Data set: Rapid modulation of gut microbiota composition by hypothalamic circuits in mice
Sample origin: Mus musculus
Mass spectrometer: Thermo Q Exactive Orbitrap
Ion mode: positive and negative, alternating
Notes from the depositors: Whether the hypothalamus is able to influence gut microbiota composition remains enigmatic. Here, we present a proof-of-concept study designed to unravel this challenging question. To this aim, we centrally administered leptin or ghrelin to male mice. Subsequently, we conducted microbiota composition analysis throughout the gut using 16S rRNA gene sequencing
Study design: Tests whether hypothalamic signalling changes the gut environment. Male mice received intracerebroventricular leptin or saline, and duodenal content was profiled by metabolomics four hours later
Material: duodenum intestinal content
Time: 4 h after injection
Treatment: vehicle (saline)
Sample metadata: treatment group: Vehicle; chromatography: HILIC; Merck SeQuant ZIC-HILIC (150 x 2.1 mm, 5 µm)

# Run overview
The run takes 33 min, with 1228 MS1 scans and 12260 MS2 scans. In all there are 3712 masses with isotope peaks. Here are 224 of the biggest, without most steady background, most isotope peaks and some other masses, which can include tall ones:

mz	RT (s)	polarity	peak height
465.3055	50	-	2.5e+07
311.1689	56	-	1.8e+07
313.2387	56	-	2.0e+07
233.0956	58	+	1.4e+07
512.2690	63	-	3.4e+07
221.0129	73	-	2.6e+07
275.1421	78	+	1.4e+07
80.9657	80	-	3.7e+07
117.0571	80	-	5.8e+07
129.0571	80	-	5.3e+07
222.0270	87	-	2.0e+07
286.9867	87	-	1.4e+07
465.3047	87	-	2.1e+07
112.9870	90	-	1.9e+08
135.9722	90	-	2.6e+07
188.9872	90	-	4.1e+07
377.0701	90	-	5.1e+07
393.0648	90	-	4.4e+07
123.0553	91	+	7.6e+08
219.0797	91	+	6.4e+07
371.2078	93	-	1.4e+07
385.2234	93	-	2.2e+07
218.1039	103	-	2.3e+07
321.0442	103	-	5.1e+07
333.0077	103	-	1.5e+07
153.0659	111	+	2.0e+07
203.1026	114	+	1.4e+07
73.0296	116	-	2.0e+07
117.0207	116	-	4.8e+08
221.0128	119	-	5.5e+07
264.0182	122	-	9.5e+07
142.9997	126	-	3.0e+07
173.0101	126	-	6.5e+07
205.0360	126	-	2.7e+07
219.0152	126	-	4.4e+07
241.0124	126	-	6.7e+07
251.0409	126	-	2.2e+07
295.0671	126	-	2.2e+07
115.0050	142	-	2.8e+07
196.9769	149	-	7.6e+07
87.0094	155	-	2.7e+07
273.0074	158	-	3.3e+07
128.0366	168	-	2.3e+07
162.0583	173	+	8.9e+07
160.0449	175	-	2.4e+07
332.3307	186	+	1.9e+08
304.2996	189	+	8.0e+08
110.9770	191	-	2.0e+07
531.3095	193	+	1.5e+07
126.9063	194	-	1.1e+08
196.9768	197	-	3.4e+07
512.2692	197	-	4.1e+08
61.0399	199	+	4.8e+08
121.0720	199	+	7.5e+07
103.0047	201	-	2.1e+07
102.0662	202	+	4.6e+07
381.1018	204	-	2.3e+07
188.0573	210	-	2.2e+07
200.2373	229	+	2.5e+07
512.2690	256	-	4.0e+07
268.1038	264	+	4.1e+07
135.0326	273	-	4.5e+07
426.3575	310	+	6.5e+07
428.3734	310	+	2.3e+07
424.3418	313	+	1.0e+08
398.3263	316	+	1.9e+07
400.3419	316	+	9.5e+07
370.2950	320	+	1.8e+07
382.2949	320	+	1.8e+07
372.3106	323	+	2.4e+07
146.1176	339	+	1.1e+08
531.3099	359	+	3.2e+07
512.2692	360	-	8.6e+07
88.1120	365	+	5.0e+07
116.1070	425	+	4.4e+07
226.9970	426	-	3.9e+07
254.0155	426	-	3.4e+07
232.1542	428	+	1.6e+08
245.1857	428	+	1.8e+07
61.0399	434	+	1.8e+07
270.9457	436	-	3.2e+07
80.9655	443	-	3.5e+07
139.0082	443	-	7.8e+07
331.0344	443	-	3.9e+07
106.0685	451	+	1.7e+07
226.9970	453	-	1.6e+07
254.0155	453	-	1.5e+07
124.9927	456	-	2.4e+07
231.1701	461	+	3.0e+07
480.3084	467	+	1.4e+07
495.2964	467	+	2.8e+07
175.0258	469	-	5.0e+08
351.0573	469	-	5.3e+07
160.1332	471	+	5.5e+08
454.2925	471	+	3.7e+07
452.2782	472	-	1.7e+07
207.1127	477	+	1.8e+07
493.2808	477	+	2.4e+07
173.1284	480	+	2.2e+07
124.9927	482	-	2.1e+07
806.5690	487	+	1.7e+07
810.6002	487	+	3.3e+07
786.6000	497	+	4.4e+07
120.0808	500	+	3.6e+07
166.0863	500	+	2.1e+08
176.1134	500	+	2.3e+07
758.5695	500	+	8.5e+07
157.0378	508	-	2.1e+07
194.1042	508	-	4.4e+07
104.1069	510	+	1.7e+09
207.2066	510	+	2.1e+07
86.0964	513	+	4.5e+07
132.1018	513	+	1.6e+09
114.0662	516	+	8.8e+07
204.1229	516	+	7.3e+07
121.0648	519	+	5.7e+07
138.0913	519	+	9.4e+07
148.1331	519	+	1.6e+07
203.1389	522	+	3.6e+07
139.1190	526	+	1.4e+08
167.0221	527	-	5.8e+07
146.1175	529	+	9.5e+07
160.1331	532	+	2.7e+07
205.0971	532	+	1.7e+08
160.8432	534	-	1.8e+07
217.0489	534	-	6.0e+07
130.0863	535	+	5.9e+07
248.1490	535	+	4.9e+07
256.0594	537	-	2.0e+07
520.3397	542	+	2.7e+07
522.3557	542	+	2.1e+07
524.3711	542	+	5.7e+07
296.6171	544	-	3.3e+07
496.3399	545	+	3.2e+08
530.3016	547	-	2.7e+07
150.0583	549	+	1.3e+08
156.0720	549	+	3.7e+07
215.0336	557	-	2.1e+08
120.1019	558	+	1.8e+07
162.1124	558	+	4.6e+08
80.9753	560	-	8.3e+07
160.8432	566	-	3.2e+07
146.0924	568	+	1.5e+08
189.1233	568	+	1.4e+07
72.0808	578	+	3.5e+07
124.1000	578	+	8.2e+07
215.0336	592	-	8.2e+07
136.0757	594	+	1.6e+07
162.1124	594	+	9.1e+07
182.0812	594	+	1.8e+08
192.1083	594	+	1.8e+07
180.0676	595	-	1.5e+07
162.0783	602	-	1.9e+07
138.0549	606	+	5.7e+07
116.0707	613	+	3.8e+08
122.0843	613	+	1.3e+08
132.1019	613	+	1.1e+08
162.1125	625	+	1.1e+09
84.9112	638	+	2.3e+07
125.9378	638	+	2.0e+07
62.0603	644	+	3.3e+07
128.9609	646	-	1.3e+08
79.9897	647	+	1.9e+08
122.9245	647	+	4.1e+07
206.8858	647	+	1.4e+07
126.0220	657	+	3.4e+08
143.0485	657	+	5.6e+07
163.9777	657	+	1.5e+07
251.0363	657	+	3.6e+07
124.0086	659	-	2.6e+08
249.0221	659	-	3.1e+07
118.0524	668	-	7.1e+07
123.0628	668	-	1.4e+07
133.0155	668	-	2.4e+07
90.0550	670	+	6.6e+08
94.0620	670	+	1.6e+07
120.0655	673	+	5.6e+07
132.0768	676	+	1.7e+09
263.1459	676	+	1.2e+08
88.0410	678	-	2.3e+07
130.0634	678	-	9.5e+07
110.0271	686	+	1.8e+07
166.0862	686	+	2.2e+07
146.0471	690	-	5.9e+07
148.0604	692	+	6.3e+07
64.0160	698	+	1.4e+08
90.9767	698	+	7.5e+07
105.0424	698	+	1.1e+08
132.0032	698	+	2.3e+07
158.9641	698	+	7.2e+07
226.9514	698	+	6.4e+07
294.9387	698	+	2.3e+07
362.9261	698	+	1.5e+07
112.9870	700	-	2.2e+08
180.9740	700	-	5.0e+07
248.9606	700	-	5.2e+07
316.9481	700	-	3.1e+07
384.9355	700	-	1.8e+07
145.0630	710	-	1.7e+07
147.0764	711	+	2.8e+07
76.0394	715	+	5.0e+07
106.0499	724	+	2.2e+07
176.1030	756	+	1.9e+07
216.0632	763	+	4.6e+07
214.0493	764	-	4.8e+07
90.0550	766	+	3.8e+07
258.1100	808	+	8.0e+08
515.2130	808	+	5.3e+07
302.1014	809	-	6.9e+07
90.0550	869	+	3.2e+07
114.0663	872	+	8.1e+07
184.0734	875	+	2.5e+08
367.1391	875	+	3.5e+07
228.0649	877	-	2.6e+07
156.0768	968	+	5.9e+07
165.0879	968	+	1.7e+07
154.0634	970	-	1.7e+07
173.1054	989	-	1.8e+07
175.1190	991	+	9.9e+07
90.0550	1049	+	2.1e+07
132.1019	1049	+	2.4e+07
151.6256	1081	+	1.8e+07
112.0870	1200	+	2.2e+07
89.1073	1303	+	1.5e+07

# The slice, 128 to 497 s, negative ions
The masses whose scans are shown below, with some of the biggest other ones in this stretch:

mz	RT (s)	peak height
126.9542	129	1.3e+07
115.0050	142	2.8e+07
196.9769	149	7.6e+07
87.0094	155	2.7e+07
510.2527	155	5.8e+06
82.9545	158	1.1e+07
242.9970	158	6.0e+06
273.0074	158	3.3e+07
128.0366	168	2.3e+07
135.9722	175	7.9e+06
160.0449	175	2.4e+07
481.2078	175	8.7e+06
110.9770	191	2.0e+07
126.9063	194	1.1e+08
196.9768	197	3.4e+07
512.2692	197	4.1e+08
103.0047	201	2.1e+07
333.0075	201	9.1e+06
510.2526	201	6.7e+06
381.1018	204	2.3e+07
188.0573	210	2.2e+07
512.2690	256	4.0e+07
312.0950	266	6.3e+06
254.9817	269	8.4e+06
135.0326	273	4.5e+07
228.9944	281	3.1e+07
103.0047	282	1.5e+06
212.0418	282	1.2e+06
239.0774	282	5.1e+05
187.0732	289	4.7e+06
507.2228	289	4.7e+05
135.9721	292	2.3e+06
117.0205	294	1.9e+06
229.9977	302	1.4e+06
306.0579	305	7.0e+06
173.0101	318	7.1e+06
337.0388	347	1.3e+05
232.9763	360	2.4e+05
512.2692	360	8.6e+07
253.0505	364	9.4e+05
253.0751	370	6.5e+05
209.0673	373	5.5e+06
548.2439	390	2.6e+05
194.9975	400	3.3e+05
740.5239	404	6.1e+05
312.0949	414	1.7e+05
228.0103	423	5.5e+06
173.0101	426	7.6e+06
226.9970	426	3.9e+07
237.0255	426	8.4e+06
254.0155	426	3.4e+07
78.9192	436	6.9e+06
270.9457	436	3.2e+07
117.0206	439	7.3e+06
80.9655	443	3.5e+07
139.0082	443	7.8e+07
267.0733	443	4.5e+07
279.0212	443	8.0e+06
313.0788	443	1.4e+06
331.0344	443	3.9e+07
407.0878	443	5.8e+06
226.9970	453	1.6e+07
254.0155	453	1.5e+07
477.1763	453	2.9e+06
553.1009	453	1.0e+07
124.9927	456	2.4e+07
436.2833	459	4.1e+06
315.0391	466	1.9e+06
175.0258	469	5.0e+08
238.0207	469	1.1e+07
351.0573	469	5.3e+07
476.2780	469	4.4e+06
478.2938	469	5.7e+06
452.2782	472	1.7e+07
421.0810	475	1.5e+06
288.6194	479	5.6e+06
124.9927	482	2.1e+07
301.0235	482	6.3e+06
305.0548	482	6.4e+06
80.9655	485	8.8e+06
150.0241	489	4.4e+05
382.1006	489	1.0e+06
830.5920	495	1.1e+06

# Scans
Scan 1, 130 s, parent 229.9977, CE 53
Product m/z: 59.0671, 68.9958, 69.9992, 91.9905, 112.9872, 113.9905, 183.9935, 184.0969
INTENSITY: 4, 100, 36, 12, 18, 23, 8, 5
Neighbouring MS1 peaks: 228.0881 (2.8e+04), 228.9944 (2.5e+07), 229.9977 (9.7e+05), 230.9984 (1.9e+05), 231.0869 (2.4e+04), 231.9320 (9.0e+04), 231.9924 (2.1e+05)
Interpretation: Ion formula probably C4H3F6O4-. What was isolated is the M+1 isotope of that ion.

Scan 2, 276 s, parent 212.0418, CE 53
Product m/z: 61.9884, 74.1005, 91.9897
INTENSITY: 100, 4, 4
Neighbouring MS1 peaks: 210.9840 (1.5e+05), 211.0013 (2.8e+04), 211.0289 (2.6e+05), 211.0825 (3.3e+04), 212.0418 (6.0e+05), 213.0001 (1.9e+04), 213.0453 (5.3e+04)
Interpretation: Tentative formulas, best first: C6H14NO3S2- 0.28.

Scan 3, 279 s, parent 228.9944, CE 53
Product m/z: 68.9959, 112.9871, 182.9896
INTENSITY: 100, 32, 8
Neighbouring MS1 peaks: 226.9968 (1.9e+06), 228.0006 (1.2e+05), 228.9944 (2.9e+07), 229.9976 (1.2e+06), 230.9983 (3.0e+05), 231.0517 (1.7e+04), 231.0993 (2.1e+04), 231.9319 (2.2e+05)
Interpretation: Ion formula probably C4H3F6O4-.
Peak formulas, by exact mass:
68.9959 CF3- (C3H3F3O4 lost)
182.9896 C3HF6O2- (CH2O2 lost)

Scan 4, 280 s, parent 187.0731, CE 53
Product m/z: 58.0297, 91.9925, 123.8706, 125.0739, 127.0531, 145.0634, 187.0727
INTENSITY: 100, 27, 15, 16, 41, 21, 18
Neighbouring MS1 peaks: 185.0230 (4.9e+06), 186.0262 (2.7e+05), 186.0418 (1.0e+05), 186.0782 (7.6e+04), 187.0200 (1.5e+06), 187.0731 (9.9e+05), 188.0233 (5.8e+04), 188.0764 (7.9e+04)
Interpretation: Ion formula probably C7H11N2O4-. Much of the strong signal is not assigned to this ion. The spectrum may be mixed.

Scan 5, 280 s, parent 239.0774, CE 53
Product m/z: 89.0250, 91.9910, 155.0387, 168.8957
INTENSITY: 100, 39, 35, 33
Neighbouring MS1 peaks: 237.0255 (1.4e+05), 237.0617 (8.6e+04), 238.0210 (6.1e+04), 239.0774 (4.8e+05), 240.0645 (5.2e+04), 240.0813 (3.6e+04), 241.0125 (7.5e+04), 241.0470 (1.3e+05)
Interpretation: Ion formula probably C8H15O8-.
Peak formulas, by exact mass:
89.0250 C3H5O3- (C5H10O5 lost)
Possible structures for C8H16O8 [M-H]- (probability):
0.12 glycero-galacto-Octulose, OCC(O)C1OC(O)(CO)C(O)C(O)C1O
0.88 none of these

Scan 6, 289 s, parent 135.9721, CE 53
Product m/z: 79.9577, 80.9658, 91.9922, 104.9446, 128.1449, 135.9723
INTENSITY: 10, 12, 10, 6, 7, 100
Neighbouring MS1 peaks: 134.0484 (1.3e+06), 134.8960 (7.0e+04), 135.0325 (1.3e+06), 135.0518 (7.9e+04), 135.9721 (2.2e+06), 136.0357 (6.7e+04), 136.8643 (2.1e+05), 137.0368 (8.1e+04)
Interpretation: Likely inorganic or metal-containing ion.

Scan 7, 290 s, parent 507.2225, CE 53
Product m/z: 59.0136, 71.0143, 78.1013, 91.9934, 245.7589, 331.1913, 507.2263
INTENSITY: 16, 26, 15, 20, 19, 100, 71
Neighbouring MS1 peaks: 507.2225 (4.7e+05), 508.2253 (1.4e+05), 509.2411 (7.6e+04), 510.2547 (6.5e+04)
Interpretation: Neutral losses: C6H8O6 to 331.1913. Small ions: 71.0143 C3H3O2-, 59.0136 C2H3O2-.

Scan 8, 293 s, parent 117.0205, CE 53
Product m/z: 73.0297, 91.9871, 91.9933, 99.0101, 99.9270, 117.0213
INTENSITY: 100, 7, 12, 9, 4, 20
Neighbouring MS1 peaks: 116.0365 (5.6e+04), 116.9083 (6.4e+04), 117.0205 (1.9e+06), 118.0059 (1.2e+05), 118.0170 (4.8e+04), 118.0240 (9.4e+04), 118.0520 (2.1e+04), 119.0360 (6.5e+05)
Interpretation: Neutral losses: CO2 to 73.0297. Small ions: 73.0297 C3H5O2-.

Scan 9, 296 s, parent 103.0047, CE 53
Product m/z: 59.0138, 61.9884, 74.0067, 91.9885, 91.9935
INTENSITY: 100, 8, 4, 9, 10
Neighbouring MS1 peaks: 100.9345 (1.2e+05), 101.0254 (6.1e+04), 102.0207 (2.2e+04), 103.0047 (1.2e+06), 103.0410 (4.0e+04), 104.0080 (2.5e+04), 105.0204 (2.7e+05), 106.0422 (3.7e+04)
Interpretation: Neutral losses: CO2 to 59.0138. Small ions: 59.0138 C2H3O2-.

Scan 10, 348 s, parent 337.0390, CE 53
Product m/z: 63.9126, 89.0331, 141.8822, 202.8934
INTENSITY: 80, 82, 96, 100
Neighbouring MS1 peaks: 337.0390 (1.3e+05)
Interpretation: Likely inorganic or metal-containing ion.

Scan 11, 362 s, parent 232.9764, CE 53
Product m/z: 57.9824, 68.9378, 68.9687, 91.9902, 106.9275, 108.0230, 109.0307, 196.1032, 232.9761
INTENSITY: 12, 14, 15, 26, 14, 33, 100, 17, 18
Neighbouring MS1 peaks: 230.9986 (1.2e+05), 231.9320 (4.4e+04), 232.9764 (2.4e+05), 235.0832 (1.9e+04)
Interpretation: Ion formula C7H5O7S-; adduct and structure open. A better scan would help confirm this.

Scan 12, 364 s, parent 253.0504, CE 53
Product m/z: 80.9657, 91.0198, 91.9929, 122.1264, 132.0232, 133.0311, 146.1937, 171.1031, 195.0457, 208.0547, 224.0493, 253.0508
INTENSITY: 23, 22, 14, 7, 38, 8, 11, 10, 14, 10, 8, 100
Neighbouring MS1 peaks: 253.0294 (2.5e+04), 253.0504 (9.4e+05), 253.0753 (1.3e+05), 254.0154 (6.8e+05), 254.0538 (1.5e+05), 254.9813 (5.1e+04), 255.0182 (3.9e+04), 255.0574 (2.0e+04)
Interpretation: Ion formula C15H9O4-; adduct and structure open.

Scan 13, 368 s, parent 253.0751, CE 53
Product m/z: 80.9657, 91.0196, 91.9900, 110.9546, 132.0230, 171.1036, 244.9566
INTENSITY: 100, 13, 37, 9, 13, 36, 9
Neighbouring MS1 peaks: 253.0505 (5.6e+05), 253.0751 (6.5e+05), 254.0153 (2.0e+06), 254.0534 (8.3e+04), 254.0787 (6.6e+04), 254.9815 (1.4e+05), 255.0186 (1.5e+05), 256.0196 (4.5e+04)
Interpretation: Ion formula probably C9H17O6S-.
Peak formulas, by exact mass:
80.9657 HO3S- (C9H16O3 lost)
171.1036 C9H15O3- (H2O3S lost)

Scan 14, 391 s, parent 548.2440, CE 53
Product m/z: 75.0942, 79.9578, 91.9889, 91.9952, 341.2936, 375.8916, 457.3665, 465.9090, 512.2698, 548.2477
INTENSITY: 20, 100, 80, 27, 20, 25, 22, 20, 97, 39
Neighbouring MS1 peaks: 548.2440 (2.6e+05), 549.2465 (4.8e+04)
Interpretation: Ion formula probably C26H43ClNO7S-. Another ion of the same compound would help confirm this.
Peak formulas, by exact mass:
512.2698 C26H42NO7S- (HCl lost)
548.2477 C26H43ClNO7S- (precursor)

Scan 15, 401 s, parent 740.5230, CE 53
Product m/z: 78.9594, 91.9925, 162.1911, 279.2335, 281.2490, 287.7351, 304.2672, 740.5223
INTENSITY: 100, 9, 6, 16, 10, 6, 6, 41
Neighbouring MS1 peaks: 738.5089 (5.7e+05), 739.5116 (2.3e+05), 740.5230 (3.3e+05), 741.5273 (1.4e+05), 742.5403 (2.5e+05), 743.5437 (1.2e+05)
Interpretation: Ion formula probably C41H75NO8P-. Likely class: Glycerophospholipids.
Peak formulas, by exact mass:
78.9594 O3P-
279.2335 C18H31O2-
281.2490 C18H33O2-
740.5223 C41H75NO8P- (precursor)

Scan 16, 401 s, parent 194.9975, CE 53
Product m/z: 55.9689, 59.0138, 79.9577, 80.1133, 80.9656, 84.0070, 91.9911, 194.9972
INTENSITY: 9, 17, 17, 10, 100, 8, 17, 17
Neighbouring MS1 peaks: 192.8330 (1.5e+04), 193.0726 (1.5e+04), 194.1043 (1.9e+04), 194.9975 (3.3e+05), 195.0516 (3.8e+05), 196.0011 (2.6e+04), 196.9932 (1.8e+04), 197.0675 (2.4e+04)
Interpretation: Ion C5H7O6S-, likely [M-H]- of C5H8O6S; structure open. The spectrum may be mixed.
Peak formulas, by exact mass:
59.0138 C2H3O2- (C3H4O4S lost)
80.9656 HO3S- (C5H6O3 lost)
194.9972 C5H7O6S- (precursor)

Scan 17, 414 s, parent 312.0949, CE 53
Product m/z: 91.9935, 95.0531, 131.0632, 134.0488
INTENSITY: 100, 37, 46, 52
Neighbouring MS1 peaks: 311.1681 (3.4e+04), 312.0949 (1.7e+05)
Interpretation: Ion formula probably C11H14N5O6-. Much of the strong signal is not assigned to this ion.

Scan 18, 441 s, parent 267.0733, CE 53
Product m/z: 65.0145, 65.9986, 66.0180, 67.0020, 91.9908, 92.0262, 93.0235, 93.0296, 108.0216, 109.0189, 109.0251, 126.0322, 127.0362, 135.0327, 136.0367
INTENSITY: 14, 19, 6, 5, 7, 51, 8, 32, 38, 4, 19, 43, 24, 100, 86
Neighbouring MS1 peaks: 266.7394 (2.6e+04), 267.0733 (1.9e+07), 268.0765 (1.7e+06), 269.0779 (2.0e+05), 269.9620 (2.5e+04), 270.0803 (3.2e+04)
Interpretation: Likely Inosine, O=c1nc[nH]c2c1ncn2C1OC(CO)C(O)C1O (C10H12N4O5, [M-H]-). Likely class: Purine nucleosides.
Peak formulas, by exact mass:
65.0145 C3HN2-
65.9986 C3NO-
92.0262 C4H2N3- (C6H9NO5 lost)
108.0216 C6H4O2-•
126.0322 C6H6O3-•
135.0327 C7H5NO2-•
Possible structures for C10H12N4O5 [M-H]- (probability):
0.72 Inosine, O=c1nc[nH]c2c1ncn2C1OC(CO)C(O)C1O
0.04 2-(hydroxymethyl)-5-(7H-purin-6-yloxy)oxolane-3,4-diol, OCC1OC(Oc2ncnc3nc[nH]c23)C(O)C1O
0.24 none of these

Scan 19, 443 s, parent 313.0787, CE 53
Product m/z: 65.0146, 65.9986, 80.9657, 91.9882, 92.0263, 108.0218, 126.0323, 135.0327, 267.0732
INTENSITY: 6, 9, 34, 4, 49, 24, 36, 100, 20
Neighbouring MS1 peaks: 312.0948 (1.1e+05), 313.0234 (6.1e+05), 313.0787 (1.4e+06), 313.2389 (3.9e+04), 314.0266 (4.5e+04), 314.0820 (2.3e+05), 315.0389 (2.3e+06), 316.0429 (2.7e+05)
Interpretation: Appears at about the same time as scan 18, and together they fit one molecule, C10H12N4O5, as [M-H]- there and [M+HCOO]- here. The ion is then C11H13N4O7-.
Peak formulas, by exact mass:
65.0146 C3HN2-
65.9986 C3NO-
92.0263 C4H2N3-
108.0218 C6H4O2-•
126.0323 C6H6O3-•
135.0327 C7H5NO2-•
267.0732 C10H11N4O5- (CH2O2 lost)

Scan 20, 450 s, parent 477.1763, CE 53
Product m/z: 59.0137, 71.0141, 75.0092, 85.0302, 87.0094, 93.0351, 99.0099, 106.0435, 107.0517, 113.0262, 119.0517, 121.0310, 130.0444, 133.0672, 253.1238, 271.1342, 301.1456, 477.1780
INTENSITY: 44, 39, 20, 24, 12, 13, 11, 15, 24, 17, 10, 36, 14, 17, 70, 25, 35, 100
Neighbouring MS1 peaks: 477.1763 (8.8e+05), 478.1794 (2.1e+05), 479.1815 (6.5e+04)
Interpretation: Ion C24H29O10-, likely [M-H]- of C24H30O10; structure open.
Peak formulas, by exact mass:
59.0137 C2H3O2-
71.0141 C3H3O2-
75.0092 C2H3O3-
85.0302 C4H5O2-
87.0094 C3H3O3-
93.0351 C6H5O-
106.0435 C7H6O-•
253.1238 C17H17O2-
271.1342 C17H19O3-
301.1456 C18H21O4- (C6H8O6 lost)
477.1780 C24H29O10- (precursor)
Possible structures for C24H30O10 [M-H]- (probability):
0.49 Enterodiol glucuronide, O=C(O)C1OC(Oc2cccc(CC(CO)C(CO)Cc3cccc(O)c3)c2)C(O)C(O)C1O
0.51 none of these

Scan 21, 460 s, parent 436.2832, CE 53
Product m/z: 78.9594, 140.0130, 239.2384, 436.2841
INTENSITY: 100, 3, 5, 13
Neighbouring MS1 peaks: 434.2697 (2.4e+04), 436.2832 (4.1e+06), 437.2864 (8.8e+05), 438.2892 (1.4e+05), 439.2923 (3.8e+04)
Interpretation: Ion C21H43NO6P-, likely [M-H]- of C21H44NO6P; structure open.
Peak formulas, by exact mass:
78.9594 O3P-
239.2384 C16H31O- (C5H12NO5P lost)
436.2841 C21H43NO6P- (precursor)

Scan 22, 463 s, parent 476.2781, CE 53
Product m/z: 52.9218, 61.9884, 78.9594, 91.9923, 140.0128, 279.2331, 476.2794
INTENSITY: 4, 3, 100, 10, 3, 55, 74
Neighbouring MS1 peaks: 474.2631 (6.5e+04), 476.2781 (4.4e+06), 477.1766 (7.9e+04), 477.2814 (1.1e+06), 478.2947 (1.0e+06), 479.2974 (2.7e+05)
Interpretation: [M-H]- of LPE 18:2, C23H44NO7P (rule-based lipid annotation).
Peak formulas, by exact mass:
78.9594 O3P-
279.2331 C18H31O2- (C5H12NO5P lost)
476.2794 C23H43NO7P- (precursor)

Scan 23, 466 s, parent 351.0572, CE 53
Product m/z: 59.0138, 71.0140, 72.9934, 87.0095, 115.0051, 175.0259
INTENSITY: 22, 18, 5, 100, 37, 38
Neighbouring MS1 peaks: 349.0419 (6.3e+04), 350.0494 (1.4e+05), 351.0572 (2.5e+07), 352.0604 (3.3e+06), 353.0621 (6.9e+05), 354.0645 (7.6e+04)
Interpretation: Ion formula C12H15O12-; adduct and structure open.
Peak formulas, by exact mass:
59.0138 C2H3O2-
71.0140 C3H3O2-
72.9934 C2HO3-
87.0095 C3H3O3-
175.0259 C6H7O6- (C6H8O6 lost)

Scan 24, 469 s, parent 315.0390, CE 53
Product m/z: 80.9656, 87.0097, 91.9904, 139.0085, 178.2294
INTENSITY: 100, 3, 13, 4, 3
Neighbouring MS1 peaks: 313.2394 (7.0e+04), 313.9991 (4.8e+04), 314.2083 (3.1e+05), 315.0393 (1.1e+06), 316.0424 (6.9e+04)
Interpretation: Tentative formulas, best first: C9H15O10S- 0.08.

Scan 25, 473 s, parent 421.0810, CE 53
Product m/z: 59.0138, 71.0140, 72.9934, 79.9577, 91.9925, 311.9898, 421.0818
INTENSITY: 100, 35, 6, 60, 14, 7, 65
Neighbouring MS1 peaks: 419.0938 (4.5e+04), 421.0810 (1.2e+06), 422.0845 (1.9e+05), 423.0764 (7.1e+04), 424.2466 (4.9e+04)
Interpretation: Small ions: 72.9934 C2HO3-, 71.0140 C3H3O2-, 59.0138 C2H3O2-.

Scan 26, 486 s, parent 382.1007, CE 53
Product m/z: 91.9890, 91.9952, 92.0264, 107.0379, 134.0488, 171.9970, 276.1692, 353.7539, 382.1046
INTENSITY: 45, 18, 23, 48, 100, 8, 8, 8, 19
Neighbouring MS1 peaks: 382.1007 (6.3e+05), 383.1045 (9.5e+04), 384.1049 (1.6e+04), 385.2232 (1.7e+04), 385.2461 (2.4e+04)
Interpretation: Ion formula C14H16N5O8-; adduct and structure open. Likely class: Purine nucleosides.
Peak formulas, by exact mass:
92.0264 C4H2N3-
107.0379 C6H5NO-•
134.0488 C7H6N2O-•
382.1046 C14H16N5O8- (precursor)
Possible structures for C14H17N5O8 [M-H]- (probability):
0.37 S-N6-succinyladenosine, O=C(O)CC(Nc1ncnc2c1ncn2C1OC(CO)C(O)C1O)C(=O)O
0.63 none of these

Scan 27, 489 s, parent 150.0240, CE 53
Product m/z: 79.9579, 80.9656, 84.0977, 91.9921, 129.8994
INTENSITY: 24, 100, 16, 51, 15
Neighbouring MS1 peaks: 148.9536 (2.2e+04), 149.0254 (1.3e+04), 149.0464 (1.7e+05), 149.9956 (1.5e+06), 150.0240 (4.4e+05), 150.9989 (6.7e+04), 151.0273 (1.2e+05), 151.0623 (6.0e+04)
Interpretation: Likely inorganic or metal-containing ion. The spectrum may be mixed.

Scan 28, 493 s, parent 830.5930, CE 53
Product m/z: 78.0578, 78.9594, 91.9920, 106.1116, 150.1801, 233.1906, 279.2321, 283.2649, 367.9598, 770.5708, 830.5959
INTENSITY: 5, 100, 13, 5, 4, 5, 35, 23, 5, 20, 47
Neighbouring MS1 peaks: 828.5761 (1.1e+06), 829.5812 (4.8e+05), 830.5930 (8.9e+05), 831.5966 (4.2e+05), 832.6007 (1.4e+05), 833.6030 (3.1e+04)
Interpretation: The fragments point to phosphatidylcholine: PC 18:0_18:2, C44H84NO8P, [M+HCOO]-. Double-bond positions are not determined.
Peak formulas, by exact mass:
78.9594 O3P-
233.1906 C16H25O-
283.2649 C18H35O2-
770.5708 C43H81NO8P- (C2H4O2 lost)
830.5959 C45H85NO10P- (precursor)

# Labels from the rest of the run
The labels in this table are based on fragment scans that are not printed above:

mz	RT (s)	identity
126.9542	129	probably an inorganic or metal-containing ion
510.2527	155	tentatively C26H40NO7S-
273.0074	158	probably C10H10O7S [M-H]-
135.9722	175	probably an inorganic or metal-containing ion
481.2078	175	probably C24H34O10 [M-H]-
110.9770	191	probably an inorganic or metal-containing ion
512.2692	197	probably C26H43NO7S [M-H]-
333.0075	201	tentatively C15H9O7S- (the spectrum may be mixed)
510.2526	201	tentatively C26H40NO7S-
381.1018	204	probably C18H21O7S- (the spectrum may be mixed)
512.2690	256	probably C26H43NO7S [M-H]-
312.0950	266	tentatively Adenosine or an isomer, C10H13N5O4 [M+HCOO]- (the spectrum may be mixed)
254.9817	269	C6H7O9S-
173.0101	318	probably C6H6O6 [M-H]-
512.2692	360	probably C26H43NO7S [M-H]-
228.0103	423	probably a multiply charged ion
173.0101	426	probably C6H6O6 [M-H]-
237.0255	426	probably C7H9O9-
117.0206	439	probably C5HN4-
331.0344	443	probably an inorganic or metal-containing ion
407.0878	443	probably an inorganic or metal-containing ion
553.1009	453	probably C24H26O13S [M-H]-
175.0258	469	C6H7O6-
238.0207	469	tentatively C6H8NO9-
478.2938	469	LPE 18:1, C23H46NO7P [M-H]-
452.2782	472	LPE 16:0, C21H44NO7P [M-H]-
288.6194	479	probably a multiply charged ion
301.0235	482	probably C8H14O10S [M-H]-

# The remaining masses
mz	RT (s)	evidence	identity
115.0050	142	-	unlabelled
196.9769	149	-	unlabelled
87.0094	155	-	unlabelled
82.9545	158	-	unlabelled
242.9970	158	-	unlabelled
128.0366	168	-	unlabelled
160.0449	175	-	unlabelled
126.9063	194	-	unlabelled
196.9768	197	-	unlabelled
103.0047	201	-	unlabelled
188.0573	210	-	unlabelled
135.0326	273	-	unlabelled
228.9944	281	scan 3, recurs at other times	tentatively C4H3F6O4- (perhaps background, or a peak's tail)
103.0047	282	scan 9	unlabelled
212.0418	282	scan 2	unlabelled
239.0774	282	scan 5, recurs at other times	tentatively C8H15O8- (perhaps background, or a peak's tail)
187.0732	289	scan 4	tentatively C7H11N2O4- (the spectrum may be mixed)
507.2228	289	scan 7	unlabelled
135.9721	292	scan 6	probably an inorganic or metal-containing ion
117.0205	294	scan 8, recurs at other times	unlabelled (perhaps background, or a peak's tail)
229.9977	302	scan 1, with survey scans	probably an isotope peak of 226.9969
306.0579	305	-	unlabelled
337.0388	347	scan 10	probably an inorganic or metal-containing ion
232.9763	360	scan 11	probably C7H5O7S-
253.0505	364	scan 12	probably C15H9O4-
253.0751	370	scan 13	tentatively C9H17O6S-
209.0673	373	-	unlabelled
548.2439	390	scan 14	tentatively C26H43ClNO7S-
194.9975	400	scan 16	probably C5H8O6S [M-H]- (the spectrum may be mixed)
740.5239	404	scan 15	tentatively C41H75NO8P-
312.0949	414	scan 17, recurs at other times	tentatively C11H14N5O6- (the spectrum may be mixed) (perhaps background, or a peak's tail)
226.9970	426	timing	probably [M+Cl]- of the molecule that gives 237.0255 (C6H8O7)
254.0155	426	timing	probably [M+NO3]- of the molecule that gives 237.0255 (C6H8O7)
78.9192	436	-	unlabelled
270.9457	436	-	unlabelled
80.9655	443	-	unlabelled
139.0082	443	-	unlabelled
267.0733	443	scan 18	likely Inosine, C10H12N4O5 [M-H]-
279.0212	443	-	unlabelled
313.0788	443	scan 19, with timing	probably [M+HCOO]- of the molecule that gives 267.0733 (likely Inosine)
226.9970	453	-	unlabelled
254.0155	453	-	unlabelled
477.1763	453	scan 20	probably C24H30O10 [M-H]-
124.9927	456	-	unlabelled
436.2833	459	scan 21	probably C21H44NO6P [M-H]-
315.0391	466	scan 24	unlabelled
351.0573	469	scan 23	C12H15O12-
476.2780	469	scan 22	LPE 18:2, C23H44NO7P [M-H]-
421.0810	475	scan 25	unlabelled
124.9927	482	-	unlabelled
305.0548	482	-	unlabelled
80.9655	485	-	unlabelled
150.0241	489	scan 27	probably an inorganic or metal-containing ion
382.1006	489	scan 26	C14H16N5O8-
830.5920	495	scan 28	PC 18:0_18:2, C44H84NO8P [M+HCOO]-

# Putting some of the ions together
- At 426 s, 3 masses probably come from one molecule, C6H8O7: 237.0255 [M+HCOO]-, 226.9970 [M+Cl]- and 254.0155 [M+NO3]-.
- At 443 s, 2 masses probably come from one molecule, likely Inosine (C10H12N4O5): 267.0733 [M-H]- and 313.0788 [M+HCOO]-.